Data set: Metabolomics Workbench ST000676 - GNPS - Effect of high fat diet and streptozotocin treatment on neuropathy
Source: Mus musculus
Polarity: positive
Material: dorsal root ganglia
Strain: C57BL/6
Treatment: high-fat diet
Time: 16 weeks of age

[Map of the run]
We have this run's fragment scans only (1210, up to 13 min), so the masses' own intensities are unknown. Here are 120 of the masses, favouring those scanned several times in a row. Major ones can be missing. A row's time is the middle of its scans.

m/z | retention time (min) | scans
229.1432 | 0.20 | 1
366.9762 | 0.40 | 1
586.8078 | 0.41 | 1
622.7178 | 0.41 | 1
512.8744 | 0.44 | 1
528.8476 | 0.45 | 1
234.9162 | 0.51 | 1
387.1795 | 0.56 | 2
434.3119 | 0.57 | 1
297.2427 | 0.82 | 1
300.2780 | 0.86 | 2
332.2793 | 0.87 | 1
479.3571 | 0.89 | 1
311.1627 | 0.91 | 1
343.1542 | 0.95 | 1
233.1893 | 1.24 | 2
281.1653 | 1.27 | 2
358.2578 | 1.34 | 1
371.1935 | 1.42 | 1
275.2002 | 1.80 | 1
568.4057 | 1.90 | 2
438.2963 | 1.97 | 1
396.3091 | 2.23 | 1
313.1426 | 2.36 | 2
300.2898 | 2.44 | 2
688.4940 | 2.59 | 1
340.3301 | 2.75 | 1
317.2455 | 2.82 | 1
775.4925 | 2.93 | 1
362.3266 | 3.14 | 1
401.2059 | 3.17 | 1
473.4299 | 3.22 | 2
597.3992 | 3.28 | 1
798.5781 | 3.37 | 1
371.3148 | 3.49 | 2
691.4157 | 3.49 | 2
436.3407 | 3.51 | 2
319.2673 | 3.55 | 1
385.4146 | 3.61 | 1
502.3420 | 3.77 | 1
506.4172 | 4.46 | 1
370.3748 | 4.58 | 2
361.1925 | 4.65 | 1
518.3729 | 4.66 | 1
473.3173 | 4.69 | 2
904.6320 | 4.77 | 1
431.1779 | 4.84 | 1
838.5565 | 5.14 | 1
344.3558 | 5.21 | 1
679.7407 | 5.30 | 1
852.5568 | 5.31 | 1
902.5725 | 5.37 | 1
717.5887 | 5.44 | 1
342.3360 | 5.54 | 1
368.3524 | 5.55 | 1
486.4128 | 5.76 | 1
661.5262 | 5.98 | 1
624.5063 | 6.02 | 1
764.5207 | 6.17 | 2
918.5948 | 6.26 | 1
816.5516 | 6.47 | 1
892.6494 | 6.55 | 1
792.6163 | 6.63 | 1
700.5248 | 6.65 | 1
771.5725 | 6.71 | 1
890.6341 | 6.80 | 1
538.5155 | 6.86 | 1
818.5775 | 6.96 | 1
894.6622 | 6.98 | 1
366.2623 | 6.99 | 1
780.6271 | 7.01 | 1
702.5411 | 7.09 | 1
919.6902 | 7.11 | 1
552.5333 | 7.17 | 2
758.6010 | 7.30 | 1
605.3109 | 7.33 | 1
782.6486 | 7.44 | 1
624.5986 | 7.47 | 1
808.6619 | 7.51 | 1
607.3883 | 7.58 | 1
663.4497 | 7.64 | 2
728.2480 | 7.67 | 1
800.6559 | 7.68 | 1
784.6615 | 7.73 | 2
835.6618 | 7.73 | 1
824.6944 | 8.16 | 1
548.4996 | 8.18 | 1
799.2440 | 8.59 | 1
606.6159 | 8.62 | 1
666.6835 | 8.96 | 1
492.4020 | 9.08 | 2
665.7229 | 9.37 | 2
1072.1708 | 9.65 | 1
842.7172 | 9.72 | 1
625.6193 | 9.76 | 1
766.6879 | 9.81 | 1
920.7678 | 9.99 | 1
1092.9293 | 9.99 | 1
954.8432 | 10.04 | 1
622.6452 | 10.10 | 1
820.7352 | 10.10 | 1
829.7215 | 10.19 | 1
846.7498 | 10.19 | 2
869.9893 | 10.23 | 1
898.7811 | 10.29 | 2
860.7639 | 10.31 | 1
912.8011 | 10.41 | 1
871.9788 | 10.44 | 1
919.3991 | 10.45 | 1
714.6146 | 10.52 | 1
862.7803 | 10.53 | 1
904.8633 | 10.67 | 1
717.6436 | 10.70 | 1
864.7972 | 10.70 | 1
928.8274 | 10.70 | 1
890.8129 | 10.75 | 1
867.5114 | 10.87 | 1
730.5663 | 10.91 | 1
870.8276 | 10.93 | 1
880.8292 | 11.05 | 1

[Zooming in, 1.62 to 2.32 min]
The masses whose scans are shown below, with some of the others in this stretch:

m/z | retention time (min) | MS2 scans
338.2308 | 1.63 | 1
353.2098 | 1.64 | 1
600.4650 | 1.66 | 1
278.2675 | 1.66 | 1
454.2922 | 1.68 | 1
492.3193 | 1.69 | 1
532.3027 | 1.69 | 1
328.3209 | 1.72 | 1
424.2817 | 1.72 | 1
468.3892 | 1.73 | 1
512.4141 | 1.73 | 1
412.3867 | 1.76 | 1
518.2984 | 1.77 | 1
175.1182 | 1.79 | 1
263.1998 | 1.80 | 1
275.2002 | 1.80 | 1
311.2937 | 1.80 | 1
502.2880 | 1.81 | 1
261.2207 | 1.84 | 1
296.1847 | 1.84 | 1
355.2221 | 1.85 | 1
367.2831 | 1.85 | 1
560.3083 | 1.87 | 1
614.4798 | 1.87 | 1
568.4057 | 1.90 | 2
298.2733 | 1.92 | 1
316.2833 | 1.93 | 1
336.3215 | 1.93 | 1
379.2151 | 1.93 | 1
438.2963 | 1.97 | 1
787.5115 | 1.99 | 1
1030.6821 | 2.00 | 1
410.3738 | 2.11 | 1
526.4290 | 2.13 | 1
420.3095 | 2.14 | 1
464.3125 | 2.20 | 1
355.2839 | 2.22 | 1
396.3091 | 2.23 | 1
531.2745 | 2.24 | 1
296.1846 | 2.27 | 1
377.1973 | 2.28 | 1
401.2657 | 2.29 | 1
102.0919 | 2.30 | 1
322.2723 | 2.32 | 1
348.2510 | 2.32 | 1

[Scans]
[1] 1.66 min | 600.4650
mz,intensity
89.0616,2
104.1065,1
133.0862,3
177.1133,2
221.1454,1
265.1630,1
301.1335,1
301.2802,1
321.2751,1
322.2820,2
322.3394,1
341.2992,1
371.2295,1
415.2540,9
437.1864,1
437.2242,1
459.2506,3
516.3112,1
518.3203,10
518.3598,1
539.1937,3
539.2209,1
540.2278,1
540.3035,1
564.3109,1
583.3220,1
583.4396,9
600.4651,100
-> Composition C30H66NO10+; not identified further.

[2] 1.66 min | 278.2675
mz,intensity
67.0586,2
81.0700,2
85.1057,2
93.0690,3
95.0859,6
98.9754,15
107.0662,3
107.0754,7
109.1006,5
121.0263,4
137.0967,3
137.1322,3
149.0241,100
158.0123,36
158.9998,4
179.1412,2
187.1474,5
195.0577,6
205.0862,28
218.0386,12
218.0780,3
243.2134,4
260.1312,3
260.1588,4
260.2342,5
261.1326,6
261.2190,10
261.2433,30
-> Mass differences fit NH3 to 261.2433. No confident formula. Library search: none.

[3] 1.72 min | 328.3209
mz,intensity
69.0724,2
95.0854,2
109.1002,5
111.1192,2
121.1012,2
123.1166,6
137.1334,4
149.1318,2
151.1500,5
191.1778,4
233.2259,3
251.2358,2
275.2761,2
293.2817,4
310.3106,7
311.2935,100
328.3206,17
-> Composition C20H42NO2+; not identified further.
Peak assignments: 109.1002: C8H13+; 123.1166: C9H15+; 310.3106: C20H40NO+ (loss of H2O); 311.2935: C20H39O2+ (loss of NH3); 328.3206: precursor

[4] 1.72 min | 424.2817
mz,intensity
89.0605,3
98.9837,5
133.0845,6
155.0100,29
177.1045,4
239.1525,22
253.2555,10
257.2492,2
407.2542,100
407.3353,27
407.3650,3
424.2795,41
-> Tentative formulas, best first: C22H38N3O5+, score 0.19; C25H39NNaO3+, score 0.08. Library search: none.

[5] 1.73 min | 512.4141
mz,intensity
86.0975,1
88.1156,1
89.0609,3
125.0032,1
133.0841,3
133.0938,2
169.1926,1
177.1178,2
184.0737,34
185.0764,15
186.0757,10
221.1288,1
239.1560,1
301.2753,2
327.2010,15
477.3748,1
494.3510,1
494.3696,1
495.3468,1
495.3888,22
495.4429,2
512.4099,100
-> Mass differences fit NH3 to 495.3888. Low-mass fragments fit 89.0609 C4H9O2+. No confident formula. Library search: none.

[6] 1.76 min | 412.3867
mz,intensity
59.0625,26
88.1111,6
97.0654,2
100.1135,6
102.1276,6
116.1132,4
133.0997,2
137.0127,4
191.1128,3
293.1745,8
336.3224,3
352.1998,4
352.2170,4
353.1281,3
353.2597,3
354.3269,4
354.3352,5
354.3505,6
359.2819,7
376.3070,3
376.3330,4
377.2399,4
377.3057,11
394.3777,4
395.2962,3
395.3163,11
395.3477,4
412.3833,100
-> Mass differences fit H2O to 394.3777. Low-mass fragments fit 102.1276 C6H16N+, 97.0654 C6H9O+, 88.1111 C5H14N+. No confident formula. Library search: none.

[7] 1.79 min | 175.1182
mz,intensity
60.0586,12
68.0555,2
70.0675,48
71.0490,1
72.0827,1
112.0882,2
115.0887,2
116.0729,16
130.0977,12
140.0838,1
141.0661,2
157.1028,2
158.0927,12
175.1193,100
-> Composition C6H15N4O2+; not identified further. This scan alone may not settle the call.

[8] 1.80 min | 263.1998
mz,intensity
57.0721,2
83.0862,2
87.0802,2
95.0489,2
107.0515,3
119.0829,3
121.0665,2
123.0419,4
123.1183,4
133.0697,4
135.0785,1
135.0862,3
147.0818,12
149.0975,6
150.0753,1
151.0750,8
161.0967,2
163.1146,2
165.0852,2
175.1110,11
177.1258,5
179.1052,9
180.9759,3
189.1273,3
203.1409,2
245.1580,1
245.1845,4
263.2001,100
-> Composition C17H27O2+; not identified further. This scan alone may not settle the call.

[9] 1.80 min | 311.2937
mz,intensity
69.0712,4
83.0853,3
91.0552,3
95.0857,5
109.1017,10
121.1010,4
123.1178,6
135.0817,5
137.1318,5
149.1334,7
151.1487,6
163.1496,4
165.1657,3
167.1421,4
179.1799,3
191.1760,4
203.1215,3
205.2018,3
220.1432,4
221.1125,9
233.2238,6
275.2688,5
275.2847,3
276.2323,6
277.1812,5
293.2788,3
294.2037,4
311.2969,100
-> Composition C20H39O2+; not identified further.

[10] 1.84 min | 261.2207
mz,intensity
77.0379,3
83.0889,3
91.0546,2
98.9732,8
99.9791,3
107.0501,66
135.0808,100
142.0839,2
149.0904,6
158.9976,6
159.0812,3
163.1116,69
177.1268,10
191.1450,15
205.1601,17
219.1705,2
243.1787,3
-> Mass differences fit C4H8 to 205.1601. Tentative formulas, best first: C18H29O+, score 0.88. Assuming C18H29O+: assigned ions: 205.1601 C14H21O+, 177.1268 C12H17O+, 163.1116 C11H15O+, 135.0808 C9H11O+, 107.0501 C7H7O+. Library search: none.

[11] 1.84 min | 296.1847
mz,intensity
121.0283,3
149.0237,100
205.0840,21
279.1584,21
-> [M+NH4]+ of C16H22O4; a weak lead is Dibutyl phthalate, CCCCOC(=O)c1ccccc1C(=O)OCCCC or something close to it. Class: Benzene and substituted derivatives.
Peak assignments: 149.0237: C8H5O3+; 279.1584: C16H23O4+ (loss of NH3)

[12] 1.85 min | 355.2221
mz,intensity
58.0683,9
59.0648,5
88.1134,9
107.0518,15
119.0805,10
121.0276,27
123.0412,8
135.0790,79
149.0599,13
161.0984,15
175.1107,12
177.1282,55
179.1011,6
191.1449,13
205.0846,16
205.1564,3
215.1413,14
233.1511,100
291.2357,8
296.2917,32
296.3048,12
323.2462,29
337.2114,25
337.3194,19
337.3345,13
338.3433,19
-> Mass differences fit H2O to 337.2114. Low-mass fragments fit 119.0805 C4H11N2O2+. Tentative formulas, best first: C21H32NaO3+, score 0.09. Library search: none.

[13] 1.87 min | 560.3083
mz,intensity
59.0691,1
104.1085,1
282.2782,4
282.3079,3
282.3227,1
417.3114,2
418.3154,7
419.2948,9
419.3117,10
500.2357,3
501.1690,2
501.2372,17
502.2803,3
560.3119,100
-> A weak lead: LPC 18:1, C26H52NO7P, [M+K]+. This scan alone may not settle the call.
Peak assignments: 282.2782: C18H36NO+; 501.2372: C23H43KO7P+ (loss of C3H9N); 560.3119: precursor

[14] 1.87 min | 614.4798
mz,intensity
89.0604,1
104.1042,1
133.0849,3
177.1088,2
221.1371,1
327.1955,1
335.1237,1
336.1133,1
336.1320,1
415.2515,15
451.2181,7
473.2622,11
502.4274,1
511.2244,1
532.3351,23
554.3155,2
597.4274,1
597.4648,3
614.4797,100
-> Best ion formula, uncertain: C31H68NO10+. This scan alone may not settle the call.

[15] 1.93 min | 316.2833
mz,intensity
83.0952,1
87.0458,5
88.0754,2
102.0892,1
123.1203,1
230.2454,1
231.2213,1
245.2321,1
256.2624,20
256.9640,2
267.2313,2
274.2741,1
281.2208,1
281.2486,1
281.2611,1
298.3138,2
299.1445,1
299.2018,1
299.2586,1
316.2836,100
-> Best ion formula, uncertain: C18H38NO3+. Another ion of the same compound would help confirm this.
Peak assignments: 88.0754: C4H10NO+; 256.2624: C16H34NO+ (loss of C2H4O2); 267.2313: C17H31O2+; 274.2741: C16H36NO2+ (loss of C2H2O); 299.2586: C18H35O3+ (loss of NH3); 316.2836: precursor

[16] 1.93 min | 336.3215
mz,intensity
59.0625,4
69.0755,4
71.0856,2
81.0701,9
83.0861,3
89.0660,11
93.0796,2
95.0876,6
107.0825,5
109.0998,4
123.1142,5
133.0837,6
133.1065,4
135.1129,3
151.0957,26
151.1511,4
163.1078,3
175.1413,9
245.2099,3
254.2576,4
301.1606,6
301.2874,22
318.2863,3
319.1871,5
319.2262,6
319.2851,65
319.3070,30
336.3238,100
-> Mass differences fit H2O + NH3 to 301.2874. Low-mass fragments fit 81.0701 C6H9+. No confident formula. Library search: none.

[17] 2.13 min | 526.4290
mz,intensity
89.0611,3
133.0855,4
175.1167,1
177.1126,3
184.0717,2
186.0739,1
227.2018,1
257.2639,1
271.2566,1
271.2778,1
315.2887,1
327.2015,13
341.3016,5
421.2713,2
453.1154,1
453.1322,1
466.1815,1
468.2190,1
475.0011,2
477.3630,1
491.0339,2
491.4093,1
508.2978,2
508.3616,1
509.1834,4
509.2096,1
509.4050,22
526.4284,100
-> Likely formula C27H56O8 ([M+NH4]+, ion C27H60NO8+). Class: Organooxygen compounds. This scan alone may not settle the call.
Peak assignments: 327.2015: C14H31O8+ (loss of C13H29N); 509.4050: C27H57O8+ (loss of NH3); 526.4284: precursor

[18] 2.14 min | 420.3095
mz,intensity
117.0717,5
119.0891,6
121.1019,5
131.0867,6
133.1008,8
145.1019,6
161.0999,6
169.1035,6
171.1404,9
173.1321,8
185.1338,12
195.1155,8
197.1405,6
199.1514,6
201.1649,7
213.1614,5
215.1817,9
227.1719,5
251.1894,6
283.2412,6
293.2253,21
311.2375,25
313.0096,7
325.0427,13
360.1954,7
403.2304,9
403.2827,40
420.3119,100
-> Composition C25H42NO4+; not identified further.
Peak assignments: 121.1019: C9H13+; 131.0867: C10H11+; 133.1008: C10H13+; 145.1019: C11H13+; 173.1321: C13H17+; 185.1338: C14H17+; 195.1155: C15H15+; 201.1649: C15H21+; 251.1894: C15H25NO2+•; 283.2412: C21H31+ (loss of C4H11NO4); 293.2253: C22H29+; 311.2375: C22H31O+; 403.2827: C25H39O4+ (loss of NH3); 420.3119: precursor

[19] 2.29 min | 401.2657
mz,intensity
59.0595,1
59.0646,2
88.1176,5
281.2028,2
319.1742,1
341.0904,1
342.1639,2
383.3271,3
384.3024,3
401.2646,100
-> Best ion formula, uncertain: C23H38NaO4+. Another ion of the same compound would help confirm this.

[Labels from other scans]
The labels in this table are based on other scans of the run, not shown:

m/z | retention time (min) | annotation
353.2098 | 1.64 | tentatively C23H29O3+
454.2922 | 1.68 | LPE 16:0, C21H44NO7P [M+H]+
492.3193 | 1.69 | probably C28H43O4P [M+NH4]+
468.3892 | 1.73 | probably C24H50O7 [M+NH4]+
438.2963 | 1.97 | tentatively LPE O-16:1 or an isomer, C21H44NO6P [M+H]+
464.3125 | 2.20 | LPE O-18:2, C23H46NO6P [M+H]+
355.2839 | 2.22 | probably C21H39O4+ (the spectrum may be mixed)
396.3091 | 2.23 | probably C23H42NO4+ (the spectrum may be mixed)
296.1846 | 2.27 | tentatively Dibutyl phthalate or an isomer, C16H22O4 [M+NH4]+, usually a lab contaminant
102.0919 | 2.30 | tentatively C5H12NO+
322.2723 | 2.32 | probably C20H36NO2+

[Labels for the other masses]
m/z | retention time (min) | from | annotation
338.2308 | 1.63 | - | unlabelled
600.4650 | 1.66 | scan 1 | probably C30H66NO10+
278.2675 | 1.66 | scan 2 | unlabelled
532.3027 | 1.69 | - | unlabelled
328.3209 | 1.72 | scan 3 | C20H42NO2+
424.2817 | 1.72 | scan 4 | unlabelled
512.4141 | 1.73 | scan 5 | unlabelled
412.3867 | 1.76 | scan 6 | unlabelled
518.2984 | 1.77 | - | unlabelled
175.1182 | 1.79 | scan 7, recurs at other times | probably C6H15N4O2+ (perhaps background, or a peak's tail)
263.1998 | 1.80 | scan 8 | probably C17H27O2+
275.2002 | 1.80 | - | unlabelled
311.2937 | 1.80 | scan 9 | probably C20H39O2+
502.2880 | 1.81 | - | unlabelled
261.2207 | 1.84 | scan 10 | unlabelled
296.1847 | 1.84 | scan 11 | tentatively Dibutyl phthalate or an isomer, C16H22O4 [M+NH4]+, usually a lab contaminant
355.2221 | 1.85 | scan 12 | unlabelled
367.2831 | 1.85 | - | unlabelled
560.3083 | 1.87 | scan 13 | tentatively LPC 18:1, C26H52NO7P [M+K]+
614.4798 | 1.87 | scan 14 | tentatively C31H68NO10+
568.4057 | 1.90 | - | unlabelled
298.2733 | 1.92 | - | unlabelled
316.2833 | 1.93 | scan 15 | tentatively C18H38NO3+
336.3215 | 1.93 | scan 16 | unlabelled
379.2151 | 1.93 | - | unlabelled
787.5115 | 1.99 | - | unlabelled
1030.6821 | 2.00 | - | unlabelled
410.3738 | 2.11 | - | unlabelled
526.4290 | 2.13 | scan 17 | probably C27H56O8 [M+NH4]+
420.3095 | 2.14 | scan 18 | C25H42NO4+
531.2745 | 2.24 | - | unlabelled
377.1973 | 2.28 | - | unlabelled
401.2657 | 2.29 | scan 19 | tentatively C23H38NaO4+
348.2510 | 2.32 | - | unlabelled